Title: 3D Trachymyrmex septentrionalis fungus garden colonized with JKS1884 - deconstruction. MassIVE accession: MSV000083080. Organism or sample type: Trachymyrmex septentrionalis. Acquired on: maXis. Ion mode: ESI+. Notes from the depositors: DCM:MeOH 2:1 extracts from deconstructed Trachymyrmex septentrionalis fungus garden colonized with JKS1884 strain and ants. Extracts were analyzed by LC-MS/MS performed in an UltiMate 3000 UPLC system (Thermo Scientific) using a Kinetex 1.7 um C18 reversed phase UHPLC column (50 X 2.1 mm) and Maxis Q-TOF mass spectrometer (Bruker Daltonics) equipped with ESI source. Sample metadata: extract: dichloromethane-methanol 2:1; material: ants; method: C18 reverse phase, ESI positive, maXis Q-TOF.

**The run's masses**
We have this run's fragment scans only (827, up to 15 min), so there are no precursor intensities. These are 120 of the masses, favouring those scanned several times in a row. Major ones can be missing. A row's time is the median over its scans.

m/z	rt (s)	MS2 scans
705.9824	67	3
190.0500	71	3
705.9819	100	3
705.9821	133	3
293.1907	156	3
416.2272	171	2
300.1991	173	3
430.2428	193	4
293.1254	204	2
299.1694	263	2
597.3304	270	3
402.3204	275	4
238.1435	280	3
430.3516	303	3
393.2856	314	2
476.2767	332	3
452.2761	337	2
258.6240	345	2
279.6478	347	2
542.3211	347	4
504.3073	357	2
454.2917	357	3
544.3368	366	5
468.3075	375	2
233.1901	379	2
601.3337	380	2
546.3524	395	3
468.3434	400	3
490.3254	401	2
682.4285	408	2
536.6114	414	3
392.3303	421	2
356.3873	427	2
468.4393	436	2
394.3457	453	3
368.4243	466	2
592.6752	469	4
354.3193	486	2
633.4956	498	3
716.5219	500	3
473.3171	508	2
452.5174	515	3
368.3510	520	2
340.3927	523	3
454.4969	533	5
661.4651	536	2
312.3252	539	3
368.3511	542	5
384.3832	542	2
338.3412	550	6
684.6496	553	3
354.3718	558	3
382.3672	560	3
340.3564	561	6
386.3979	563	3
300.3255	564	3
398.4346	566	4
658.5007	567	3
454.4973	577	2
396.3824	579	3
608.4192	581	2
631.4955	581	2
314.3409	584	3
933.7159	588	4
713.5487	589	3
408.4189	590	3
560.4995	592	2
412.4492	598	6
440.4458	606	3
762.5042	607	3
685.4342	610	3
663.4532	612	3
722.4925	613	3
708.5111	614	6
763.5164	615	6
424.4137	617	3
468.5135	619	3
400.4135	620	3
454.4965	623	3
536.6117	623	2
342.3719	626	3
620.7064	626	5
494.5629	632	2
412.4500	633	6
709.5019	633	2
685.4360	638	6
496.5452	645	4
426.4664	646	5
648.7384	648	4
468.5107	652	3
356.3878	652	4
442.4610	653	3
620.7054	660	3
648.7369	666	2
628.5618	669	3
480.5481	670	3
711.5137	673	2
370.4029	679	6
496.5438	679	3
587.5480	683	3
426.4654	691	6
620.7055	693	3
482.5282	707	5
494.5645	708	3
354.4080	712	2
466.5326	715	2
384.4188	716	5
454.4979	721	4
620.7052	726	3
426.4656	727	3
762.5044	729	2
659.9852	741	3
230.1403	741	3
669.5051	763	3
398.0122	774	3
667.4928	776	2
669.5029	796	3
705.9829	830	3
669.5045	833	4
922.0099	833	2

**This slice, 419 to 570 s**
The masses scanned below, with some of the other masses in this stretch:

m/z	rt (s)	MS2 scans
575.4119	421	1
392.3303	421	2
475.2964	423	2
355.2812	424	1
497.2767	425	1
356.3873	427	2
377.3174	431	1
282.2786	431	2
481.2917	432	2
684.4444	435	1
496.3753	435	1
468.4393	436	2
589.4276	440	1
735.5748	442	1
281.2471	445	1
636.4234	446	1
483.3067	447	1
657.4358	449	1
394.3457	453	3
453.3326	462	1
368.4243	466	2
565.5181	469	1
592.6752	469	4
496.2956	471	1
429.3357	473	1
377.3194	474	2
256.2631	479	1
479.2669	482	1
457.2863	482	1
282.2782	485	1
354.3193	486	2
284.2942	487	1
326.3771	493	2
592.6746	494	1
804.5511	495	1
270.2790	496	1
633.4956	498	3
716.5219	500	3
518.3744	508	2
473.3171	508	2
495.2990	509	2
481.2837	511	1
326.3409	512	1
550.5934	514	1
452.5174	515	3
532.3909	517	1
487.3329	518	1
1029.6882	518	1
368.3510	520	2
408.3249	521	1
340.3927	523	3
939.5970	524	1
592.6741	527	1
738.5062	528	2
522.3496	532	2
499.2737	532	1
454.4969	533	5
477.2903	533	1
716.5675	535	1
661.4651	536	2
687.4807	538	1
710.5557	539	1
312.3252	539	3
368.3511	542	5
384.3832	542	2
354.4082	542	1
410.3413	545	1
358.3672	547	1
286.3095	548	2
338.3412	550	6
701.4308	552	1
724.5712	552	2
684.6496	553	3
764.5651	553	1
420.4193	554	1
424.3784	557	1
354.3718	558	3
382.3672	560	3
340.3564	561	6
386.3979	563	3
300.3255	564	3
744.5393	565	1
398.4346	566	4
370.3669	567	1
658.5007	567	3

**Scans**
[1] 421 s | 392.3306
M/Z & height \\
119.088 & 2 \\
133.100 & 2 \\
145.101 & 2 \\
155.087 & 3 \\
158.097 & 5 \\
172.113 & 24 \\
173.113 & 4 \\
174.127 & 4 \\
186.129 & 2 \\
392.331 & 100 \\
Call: Candidate ion formulas, none certain: C28H42N+, score 0.69. If C28H42N+: fragment formulas: 186.129 C13H16N+, 174.127 C12H16N+, 172.113 C12H14N+, 158.097 C11H12N+, 155.087 C12H11+, 145.101 C11H13+.

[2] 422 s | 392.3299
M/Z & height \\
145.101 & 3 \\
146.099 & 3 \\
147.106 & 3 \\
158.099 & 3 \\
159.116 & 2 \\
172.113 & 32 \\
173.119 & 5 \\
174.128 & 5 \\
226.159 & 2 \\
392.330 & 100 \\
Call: Small ions: 174.128 C12H16N+, 172.113 C12H14N+, 145.101 C11H13+. Candidate ion formulas, none certain: C28H42N+, score 0.27.

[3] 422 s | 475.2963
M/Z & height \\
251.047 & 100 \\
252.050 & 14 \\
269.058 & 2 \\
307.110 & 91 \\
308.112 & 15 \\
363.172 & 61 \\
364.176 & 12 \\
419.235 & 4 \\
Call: C28H44O4P+; most likely C28H43O4P as [M+H]+. No structure assigned. Estimated probability 0.90. Likely class: Organic phosphoric acids and derivatives.
Peak formulas, by exact mass:
  251.047 C12H12O4P+
  307.110 C16H20O4P+
  363.172 C20H28O4P+

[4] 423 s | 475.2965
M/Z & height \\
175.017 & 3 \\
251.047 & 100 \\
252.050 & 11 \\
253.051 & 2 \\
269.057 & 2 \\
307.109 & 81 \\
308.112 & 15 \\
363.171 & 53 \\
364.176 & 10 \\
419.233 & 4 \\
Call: C28H44O4P+; most likely C28H43O4P as [M+H]+. No structure assigned. Estimated probability 0.90.
Peak formulas, by exact mass:
  251.047 C12H12O4P+
  307.109 C16H20O4P+
  363.171 C20H28O4P+

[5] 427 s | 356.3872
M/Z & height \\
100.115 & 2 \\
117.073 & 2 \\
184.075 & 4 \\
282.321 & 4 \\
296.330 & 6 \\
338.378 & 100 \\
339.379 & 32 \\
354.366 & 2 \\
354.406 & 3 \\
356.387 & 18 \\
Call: C23H50NO+; most likely C23H49NO as [M+H]+. No structure assigned. Estimated probability 0.91.
Peak formulas, by exact mass:
  338.378 C23H48N+
  356.387 C23H50NO+ precursor

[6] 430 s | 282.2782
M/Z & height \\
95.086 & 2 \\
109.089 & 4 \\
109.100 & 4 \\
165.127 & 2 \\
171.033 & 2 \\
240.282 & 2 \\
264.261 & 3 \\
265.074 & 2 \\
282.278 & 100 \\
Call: C18H36NO+; most likely C18H35NO as [M+H]+. No structure assigned.

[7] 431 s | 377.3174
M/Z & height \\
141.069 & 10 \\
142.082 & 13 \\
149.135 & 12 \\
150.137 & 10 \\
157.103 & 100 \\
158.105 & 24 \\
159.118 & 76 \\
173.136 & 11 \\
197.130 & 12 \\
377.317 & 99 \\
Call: No confident match or formula.

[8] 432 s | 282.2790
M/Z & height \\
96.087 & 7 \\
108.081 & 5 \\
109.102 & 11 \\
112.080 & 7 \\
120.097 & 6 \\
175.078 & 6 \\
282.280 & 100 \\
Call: Best ion formula, uncertain: C18H36NO+.

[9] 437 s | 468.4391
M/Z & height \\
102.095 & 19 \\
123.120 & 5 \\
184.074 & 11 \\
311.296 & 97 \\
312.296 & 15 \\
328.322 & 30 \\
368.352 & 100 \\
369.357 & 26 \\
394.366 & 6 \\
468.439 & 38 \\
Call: Candidate ion formulas, none certain: C29H58NO3+, score 0.68. Top candidate: [M+H]+ of C29H57NO3. If C29H58NO3+: peaks explained: 368.352 C23H46NO2+, 328.322 C20H42NO2+, 311.296 C20H39O2+.

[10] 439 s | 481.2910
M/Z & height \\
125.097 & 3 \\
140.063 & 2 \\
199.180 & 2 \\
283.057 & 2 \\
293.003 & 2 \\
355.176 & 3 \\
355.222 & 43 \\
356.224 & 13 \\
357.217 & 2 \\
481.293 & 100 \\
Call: Best ion formula, uncertain: C28H42NaO5+. A better scan would help confirm this.

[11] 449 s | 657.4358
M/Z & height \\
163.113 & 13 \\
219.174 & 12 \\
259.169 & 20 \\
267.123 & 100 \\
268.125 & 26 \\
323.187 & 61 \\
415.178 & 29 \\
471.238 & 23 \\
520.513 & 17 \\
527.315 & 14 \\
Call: Best ion formula, uncertain: C39H61O8+. Estimated probability 0.60.
Peak formulas, by exact mass:
  259.169 C17H23O2+
  267.123 C14H19O5+
  323.187 C18H27O5+
  415.178 C23H27O7+
  471.238 C27H35O7+
Possible structures for C39H60O8 [M+H]+ (probability):
  CC(C)(C)c1cc(CCC(=O)OCC(CO)(CO)COC(=O)CCc2cc(C(C)(C)C)c(O)c(C(C)(C)C)c2)cc(C(C)(C)C)c1O (39%)
  CC(C)(C)c1cc(CCC(=O)OCC(C)(COC(=O)CCc2cc(C(C)(C)C)c(O)c(C(C)(C)C)c2)C(O)O)cc(C(C)(C)C)c1O (8%)
  something else (53%)

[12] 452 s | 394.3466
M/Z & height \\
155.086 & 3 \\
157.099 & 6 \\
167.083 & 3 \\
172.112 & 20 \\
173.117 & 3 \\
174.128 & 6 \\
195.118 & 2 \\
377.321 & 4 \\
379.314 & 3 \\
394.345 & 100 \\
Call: Neutral losses: NH3 to 377.321. Candidate ion formulas, none certain: C28H44N+, score 0.77. Top candidate: [M+H]+ of C28H43N. If C28H44N+: assigned ions: 377.321 C28H41+, 195.118 C15H15+, 174.128 C12H16N+, 172.112 C12H14N+, 155.086 C12H11+.

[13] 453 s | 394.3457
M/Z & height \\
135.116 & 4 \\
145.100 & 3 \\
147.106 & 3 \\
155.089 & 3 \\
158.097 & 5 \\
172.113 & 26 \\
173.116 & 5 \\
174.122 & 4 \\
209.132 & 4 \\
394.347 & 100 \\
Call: Best ion formula, uncertain: C28H44N+. This ion alone may not settle the call. Estimated probability 0.60.
Peak formulas, by exact mass:
  135.116 C10H15+
  158.097 C11H12N+
  172.113 C12H14N+
  394.347 C28H44N+ precursor

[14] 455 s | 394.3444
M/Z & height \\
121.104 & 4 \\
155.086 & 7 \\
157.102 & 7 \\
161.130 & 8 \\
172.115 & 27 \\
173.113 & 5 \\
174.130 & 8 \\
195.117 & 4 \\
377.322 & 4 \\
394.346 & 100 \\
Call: Small ions: 157.102 C12H13+, 155.086 C12H11+.

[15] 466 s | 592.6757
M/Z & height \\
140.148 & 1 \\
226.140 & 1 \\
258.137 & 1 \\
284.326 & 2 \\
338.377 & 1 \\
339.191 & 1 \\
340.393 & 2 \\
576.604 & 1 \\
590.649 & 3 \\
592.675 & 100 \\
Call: The ion is C41H86N+. A better scan would help confirm this.

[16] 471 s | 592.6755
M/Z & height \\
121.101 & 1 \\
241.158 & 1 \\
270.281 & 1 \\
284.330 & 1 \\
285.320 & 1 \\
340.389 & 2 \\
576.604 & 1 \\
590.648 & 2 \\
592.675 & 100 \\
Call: Best ion formula, uncertain: C41H86N+. A better scan would help confirm this.

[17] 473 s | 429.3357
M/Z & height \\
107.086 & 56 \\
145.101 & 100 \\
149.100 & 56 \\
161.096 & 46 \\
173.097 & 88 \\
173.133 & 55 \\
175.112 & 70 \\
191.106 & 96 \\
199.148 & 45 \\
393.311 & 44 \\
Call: C28H45O3+; most likely C28H44O3 as [M+H]+. No structure assigned. Estimated probability 0.75. Likely class: Steroids and steroid derivatives.
Peak formulas, by exact mass:
  107.086 C8H11+
  145.101 C11H13+
  161.096 C11H13O+
  173.097 C12H13O+
  173.133 C13H17+
  175.112 C12H15O+
  191.106 C12H15O2+
  199.148 C15H19+
Possible structures for C28H44O3 [M+H]+ (probability):
  Ergosterol peroxide, CC(C)C(C)C=CC(C)C1CCC2C1(C)CCC1C23C=CC2(CC(O)CCC12C)OO3 (30%)
  CC(C)CC=CC(C)C1CCC2C1(C)CCC1C23C=CC2(CC(C)(O)CCC12C)OO3 (9%)
  CC(C)C(C)C=CC(C)C1CCC2(C)C1CCC1C3(C)CCC(O)CC34C=CC12OO4 (4%)
  something else (57%)

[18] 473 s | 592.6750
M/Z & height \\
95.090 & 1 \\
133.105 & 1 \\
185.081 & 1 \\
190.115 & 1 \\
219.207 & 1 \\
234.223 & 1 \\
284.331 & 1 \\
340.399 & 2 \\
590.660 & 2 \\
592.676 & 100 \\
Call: Best ion formula, uncertain: C41H86N+.

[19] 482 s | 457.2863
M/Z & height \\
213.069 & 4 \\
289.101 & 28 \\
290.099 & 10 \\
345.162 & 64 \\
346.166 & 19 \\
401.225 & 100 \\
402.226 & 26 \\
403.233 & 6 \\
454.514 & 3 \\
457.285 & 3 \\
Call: Best ion formula, uncertain: C28H42O3P+. A better scan would help confirm this. Estimated probability 0.69.
Peak formulas, by exact mass:
  289.101 C16H18O3P+
  345.162 C20H26O3P+
  401.225 C24H34O3P+
  457.285 C28H42O3P+ precursor
Possible structures for C28H41O3P [M+H]+ (probability):
  CC(C)(C)c1cc(C(C)(C)C)c2op(O)oc3c(C(C)(C)C)cc(C(C)(C)C)cc3c2c1 (17%)
  something else (83%)

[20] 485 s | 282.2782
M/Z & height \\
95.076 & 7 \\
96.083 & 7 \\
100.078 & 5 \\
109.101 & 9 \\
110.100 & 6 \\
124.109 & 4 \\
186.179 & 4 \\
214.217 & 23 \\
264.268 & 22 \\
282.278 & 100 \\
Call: Neutral losses: H2O to 264.268, C5H8 to 214.217. Candidate ion formulas, none certain: C18H36NO+, score 0.90. If C18H36NO+: assigned product ions: 264.268 C18H34N+, 214.217 C13H28NO+, 109.101 C8H13+.

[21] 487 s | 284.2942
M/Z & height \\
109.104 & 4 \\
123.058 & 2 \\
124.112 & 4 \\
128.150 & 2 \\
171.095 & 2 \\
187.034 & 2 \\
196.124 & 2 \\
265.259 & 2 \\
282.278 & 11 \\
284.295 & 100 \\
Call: C18H38NO+; most likely C18H37NO as [M+H]+. No structure assigned.

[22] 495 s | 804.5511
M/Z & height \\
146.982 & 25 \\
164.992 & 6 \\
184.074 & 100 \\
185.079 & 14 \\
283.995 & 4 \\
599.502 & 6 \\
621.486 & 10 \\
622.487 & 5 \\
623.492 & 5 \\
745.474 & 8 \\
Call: Probably PC 38:7, C46H78NO8P, as [M+H]+. A better scan would help confirm this. Estimated probability 0.86.
Peak formulas, by exact mass:
  184.074 C5H15NO4P+
  283.995 C10H7NO7P+
  599.502 C39H67O4+

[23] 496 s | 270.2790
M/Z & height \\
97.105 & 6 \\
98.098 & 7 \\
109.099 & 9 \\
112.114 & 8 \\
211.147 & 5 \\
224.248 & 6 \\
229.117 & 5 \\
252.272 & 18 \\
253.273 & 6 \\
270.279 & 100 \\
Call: The ion is C17H36NO+.

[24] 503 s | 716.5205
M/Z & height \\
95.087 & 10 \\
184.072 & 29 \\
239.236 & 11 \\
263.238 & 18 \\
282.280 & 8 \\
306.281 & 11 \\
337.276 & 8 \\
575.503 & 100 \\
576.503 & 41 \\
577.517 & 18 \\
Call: The ion is C39H75NO8P+. Estimated probability 1.00. Likely class: Glycerophospholipids.
Peak formulas, by exact mass:
  95.087 C7H11+
  263.238 C18H31O+
  282.280 C18H36NO+
  306.281 C20H36NO+
  337.276 C21H37O3+
  575.503 C37H67O4+
  576.503 C36H66NO4+
  577.517 C37H69O4+

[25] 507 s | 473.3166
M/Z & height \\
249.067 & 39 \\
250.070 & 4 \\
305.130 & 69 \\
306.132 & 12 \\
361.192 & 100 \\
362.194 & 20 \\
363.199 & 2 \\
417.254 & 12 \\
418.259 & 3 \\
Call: C29H46O3P+; most likely C29H45O3P as [M+H]+. No structure assigned. Estimated probability 0.94. Likely class: Benzene and substituted derivatives.
Peak formulas, by exact mass:
  249.067 C13H14O3P+
  305.130 C17H22O3P+
  361.192 C21H30O3P+
Possible structures for C29H45O3P [M+H]+ (probability):
  CC(C)(C)c1ccc(OP(C)(=O)Oc2ccc(C(C)(C)C)cc2C(C)(C)C)c(C(C)(C)C)c1 (25%)
  bis(2,4-ditert-butylphenyl) methyl phosphite, COP(Oc1ccc(C(C)(C)C)cc1C(C)(C)C)Oc1ccc(C(C)(C)C)cc1C(C)(C)C (14%)
  Cc1cc(C(C)(C)C)c(OP(O)Oc2ccc(C(C)(C)C)cc2C(C)(C)C)c(C(C)(C)C)c1 (11%)
  something else (50%)

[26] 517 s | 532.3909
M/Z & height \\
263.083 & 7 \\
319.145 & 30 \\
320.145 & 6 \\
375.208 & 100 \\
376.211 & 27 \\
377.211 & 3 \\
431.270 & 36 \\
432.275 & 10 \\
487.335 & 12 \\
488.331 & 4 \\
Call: The ion is C32H55NO3P+. Estimated probability 0.98. Likely class: Benzene and substituted derivatives.
Peak formulas, by exact mass:
  263.083 C14H16O3P+
  319.145 C18H24O3P+
  375.208 C22H32O3P+
  431.270 C26H40O3P+
  487.335 C30H48O3P+

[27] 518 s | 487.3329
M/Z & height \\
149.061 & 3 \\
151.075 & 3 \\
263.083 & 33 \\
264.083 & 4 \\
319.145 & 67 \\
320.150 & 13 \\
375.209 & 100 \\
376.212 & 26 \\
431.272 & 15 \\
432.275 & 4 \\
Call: C30H48O3P+; most likely C30H47O3P as [M+H]+. No structure assigned. Estimated probability 0.96. Likely class: Benzene and substituted derivatives.
Peak formulas, by exact mass:
  263.083 C14H16O3P+
  319.145 C18H24O3P+
  375.209 C22H32O3P+
  431.272 C26H40O3P+
Possible structures for C30H47O3P [M+H]+ (probability):
  CCP(=O)(Oc1ccc(C(C)(C)C)cc1C(C)(C)C)Oc1ccc(C(C)(C)C)cc1C(C)(C)C (in silico) (8%)
  bis(2,4-ditert-butyl-6-methylphenyl) hydrogen phosphite, Cc1cc(C(C)(C)C)cc(C(C)(C)C)c1OP(O)Oc1c(C)cc(C(C)(C)C)cc1C(C)(C)C (6%)
  bis(2,4-ditert-butylphenyl) ethyl phosphite, CCOP(Oc1ccc(C(C)(C)C)cc1C(C)(C)C)Oc1ccc(C(C)(C)C)cc1C(C)(C)C (4%)
  bis(2,6-ditert-butyl-4-methylphenyl) hydrogen phosphite, Cc1cc(C(C)(C)C)c(OP(O)Oc2c(C(C)(C)C)cc(C)cc2C(C)(C)C)c(C(C)(C)C)c1 (4%)
  something else (78%)

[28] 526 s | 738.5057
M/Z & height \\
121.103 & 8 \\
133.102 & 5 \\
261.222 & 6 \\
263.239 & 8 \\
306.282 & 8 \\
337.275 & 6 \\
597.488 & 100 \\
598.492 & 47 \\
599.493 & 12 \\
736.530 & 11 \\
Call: [M+H]+ of PE 36:5, C41H72NO8P (rule-based lipid annotation).
Peak formulas, by exact mass:
  133.102 C10H13+
  261.222 C18H29O+
  337.275 C21H37O3+
  597.488 C39H65O4+

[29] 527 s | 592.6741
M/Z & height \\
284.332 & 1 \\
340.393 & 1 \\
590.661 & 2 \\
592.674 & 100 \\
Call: The ion is C41H86N+.

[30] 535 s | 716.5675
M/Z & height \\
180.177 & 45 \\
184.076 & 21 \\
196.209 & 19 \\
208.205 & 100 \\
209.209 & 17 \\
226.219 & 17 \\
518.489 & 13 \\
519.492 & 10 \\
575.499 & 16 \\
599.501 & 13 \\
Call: Best ion formula, uncertain: C40H78NO9+. Estimated probability 0.55. Likely class: Sphingolipids.
Peak formulas, by exact mass:
  184.076 C12H10NO+
  208.205 C14H26N+
  519.492 C38H63+
  599.501 C39H67O4+

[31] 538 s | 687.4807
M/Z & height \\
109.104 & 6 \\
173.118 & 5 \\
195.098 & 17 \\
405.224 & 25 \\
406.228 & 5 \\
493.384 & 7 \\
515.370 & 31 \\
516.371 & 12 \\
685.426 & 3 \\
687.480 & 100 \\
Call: Best ion formula, uncertain: C39H68NaO8+.
Peak formulas, by exact mass:
  173.118 C9H17O3+
  405.224 C21H34NaO6+
  515.370 C30H52NaO5+
  687.480 C39H68NaO8+ precursor

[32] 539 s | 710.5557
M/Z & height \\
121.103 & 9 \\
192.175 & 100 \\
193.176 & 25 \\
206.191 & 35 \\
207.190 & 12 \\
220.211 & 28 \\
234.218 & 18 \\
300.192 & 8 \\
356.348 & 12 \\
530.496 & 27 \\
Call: Probably HexCer 35:3;O2, C41H75NO8, as [M+H]+. Estimated probability 0.74.
Peak formulas, by exact mass:
  192.175 C13H22N+
  206.191 C14H24N+
  530.496 C35H64NO2+

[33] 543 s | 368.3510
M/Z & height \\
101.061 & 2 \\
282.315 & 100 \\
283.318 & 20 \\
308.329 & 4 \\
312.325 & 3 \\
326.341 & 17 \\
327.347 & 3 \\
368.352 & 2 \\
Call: The ion is C23H46NO2+. Estimated probability 0.99.
Peak formulas, by exact mass:
  282.315 C19H40N+
  326.341 C21H44NO+
  368.352 C23H46NO2+ precursor

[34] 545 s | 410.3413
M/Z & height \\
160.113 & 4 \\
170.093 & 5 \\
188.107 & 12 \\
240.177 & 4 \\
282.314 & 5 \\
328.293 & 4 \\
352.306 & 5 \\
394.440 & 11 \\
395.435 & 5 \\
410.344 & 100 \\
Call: Unassigned.

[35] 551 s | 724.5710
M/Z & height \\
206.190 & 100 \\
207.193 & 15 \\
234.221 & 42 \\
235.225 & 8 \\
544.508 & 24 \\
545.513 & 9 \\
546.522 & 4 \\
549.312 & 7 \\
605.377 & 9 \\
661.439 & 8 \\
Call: A weak lead: HexCer 36:3;O2, C42H77NO8, [M+H]+. Estimated probability 0.65.
Peak formulas, by exact mass:
  206.190 C14H24N+
  234.221 C16H28N+

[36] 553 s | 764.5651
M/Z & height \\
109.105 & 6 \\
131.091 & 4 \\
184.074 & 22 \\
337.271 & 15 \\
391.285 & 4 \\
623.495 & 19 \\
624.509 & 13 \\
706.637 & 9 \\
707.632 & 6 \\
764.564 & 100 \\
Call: No confident match or formula.

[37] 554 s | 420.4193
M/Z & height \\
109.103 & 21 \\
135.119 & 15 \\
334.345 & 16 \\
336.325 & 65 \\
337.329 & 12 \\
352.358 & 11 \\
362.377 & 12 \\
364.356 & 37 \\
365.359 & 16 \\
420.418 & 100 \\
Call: Neutral losses: C5H8 to 352.358.

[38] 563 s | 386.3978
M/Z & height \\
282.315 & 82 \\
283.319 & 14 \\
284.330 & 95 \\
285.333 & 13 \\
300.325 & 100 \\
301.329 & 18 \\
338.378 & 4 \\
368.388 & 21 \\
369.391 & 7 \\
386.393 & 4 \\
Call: C24H52NO2+; most likely C24H51NO2 as [M+H]+. No structure assigned. Estimated probability 0.72.
Peak formulas, by exact mass:
  282.315 C19H40N+
  284.330 C19H42N+
  300.325 C19H42NO+
  368.388 C24H50NO+

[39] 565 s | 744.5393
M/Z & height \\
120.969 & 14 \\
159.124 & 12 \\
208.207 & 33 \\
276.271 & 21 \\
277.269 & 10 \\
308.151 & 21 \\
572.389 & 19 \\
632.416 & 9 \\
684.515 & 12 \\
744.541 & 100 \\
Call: Small ions: 159.124 C6H15N4O+.

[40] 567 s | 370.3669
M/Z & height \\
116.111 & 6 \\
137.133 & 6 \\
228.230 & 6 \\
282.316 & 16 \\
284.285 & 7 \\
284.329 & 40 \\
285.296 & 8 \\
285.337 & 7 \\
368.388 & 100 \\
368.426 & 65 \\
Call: Best ion formula, uncertain: C23H48NO2+. Much of the strong signal is not assigned to this ion.

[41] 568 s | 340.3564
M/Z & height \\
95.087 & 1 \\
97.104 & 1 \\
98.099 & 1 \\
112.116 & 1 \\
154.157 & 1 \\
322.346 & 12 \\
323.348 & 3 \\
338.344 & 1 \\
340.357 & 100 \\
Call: C22H46NO+; most likely C22H45NO as [M+H]+. No structure assigned. Estimated probability 0.92.
Peak formulas, by exact mass:
  322.346 C22H44N+
  340.357 C22H46NO+ precursor
Possible structures for C22H45NO [M+H]+ (probability):
  2-[[(Z)-icos-11-enyl]amino]ethanol, CCCCCCCCC=CCCCCCCCCCCNCCO (28%)
  3-(nonadec-1-enylamino)propan-1-ol, CCCCCCCCCCCCCCCCCC=CNCCCO (6%)
  CCCCCCCCCCCCCCCCC1CCC(O)C(C)N1 (in silico) (3%)
  something else (63%)

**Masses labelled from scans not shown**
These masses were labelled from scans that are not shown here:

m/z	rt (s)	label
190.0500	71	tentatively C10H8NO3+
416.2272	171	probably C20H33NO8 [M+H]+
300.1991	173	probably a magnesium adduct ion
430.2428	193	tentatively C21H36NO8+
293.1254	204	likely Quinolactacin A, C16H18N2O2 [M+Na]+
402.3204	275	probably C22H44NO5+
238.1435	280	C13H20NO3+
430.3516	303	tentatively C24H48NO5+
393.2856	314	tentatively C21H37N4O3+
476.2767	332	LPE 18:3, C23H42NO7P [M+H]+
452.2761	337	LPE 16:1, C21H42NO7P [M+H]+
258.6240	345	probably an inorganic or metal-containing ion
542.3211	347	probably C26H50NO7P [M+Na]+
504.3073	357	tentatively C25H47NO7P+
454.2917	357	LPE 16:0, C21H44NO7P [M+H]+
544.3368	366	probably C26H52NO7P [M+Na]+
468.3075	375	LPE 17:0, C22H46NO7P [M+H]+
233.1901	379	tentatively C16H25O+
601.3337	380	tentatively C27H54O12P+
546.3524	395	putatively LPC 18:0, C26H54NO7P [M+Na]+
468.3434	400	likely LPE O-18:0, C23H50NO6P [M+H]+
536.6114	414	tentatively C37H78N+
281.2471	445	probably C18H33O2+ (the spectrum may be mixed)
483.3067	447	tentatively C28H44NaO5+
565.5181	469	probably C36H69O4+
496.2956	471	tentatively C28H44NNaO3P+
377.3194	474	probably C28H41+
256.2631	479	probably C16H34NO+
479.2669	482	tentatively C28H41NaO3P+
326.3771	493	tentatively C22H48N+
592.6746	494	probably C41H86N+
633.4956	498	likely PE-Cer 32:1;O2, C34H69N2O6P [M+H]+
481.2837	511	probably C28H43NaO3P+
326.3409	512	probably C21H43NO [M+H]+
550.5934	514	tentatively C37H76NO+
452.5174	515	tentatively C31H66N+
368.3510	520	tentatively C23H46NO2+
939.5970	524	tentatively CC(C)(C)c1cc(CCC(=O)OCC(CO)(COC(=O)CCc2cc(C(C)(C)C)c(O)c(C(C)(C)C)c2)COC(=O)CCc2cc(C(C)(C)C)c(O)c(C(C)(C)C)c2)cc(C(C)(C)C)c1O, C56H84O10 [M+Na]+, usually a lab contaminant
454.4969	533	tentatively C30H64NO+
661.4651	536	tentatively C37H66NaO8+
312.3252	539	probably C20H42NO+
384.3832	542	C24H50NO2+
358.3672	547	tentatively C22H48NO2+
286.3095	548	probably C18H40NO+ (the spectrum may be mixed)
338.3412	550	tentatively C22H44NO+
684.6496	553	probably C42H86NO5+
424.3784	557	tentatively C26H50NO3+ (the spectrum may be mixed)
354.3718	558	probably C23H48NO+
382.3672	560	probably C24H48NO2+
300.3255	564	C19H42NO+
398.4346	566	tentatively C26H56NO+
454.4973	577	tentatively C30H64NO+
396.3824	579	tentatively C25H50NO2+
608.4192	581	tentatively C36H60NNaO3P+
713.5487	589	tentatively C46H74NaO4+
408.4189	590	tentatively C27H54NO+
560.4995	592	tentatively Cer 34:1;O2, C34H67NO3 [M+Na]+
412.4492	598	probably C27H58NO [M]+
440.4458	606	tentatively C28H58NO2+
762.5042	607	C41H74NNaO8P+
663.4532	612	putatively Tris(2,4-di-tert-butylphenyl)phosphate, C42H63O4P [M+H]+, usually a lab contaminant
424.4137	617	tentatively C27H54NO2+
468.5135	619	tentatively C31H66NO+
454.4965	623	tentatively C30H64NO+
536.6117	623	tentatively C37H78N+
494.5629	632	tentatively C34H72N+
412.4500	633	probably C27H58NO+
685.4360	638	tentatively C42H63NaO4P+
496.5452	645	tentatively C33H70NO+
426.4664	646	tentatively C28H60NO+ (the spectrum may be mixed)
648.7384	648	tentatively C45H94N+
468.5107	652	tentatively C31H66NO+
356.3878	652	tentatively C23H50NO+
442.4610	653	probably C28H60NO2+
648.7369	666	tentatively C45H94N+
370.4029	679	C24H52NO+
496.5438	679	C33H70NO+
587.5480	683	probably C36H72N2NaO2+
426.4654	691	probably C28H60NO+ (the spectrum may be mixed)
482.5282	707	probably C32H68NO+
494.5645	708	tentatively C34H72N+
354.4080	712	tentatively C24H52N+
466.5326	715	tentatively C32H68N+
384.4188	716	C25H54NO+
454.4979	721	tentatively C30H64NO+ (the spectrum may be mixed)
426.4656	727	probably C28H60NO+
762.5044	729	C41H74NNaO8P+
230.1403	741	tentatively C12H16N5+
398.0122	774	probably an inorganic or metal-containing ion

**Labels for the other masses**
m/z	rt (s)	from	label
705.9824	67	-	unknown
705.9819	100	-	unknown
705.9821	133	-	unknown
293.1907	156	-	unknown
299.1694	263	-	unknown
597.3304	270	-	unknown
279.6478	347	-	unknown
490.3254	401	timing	probably [M+Na]+ of the molecule that gives 468.3434 (likely LPE O-18:0)
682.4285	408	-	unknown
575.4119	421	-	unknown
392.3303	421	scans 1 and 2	unknown
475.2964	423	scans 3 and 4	probably C28H43O4P [M+H]+
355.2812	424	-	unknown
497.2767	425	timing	probably [M+Na]+ of the molecule that gives 475.2964 (C28H43O4P)
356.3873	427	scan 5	probably C23H49NO [M+H]+
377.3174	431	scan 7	unknown
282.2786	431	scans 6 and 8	probably C18H35NO [M+H]+
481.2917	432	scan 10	tentatively C28H42NaO5+
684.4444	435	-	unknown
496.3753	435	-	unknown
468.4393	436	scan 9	unknown
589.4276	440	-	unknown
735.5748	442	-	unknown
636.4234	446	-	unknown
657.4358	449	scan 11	tentatively C39H61O8+
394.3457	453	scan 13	tentatively C28H44N+
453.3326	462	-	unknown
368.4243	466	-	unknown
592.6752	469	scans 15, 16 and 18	probably C41H86N+
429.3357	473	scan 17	probably C28H44O3 [M+H]+
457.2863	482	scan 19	tentatively C28H42O3P+
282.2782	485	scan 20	unknown
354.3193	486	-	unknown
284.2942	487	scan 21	probably C18H37NO [M+H]+
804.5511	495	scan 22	likely PC 38:7, C46H78NO8P [M+H]+
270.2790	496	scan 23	probably C17H36NO+
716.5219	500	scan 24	C39H75NO8P+
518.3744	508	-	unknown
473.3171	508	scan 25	probably C29H45O3P [M+H]+
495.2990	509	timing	probably [M+Na]+ of the molecule that gives 473.3171 (C29H45O3P)
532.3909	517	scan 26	C32H55NO3P+
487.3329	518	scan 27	probably C30H47O3P [M+H]+
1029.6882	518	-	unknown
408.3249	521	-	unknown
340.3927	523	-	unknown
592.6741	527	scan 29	probably C41H86N+
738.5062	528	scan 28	PE 36:5, C41H72NO8P [M+H]+
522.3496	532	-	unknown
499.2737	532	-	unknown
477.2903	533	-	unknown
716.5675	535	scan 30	tentatively C40H78NO9+
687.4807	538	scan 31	tentatively C39H68NaO8+
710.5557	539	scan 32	likely HexCer 35:3;O2, C41H75NO8 [M+H]+
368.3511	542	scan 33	C23H46NO2+
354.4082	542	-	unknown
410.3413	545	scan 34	unknown
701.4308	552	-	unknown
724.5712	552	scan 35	tentatively HexCer 36:3;O2, C42H77NO8 [M+H]+
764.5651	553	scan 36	unknown
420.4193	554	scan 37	unknown
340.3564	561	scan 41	probably C22H45NO [M+H]+
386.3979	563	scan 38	probably C24H51NO2 [M+H]+
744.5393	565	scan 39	unknown
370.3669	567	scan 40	tentatively C23H48NO2+ (the spectrum may be mixed)
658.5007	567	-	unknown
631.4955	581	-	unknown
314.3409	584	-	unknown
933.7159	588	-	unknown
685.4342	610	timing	probably [M+Na]+ of the molecule that gives 663.4532 (putatively Tris(2,4-di-tert-butylphenyl)phosphate), usually a lab contaminant
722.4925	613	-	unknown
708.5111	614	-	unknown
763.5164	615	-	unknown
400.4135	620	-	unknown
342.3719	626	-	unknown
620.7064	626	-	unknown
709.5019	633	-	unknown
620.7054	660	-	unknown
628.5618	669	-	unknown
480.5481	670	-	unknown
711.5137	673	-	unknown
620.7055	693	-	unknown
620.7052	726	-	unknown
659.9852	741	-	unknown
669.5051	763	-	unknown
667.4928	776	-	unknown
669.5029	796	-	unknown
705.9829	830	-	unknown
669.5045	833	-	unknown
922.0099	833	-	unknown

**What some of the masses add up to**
- At 400 s, 2 masses probably come from one molecule, likely LPE O-18:0 (C23H50NO6P): 468.3434 [M+H]+ and 490.3254 [M+Na]+.
- At 423 s, 2 masses probably come from one molecule, C28H43O4P: 475.2964 [M+H]+ and 497.2767 [M+Na]+.
- At 508 s, 2 masses probably come from one molecule, C29H45O3P: 473.3171 [M+H]+ and 495.2990 [M+Na]+.
- At 612 s, 2 masses probably come from one molecule, putatively Tris(2,4-di-tert-butylphenyl)phosphate (C42H63O4P), usually a lab contaminant: 663.4532 [M+H]+ and 685.4342 [M+Na]+.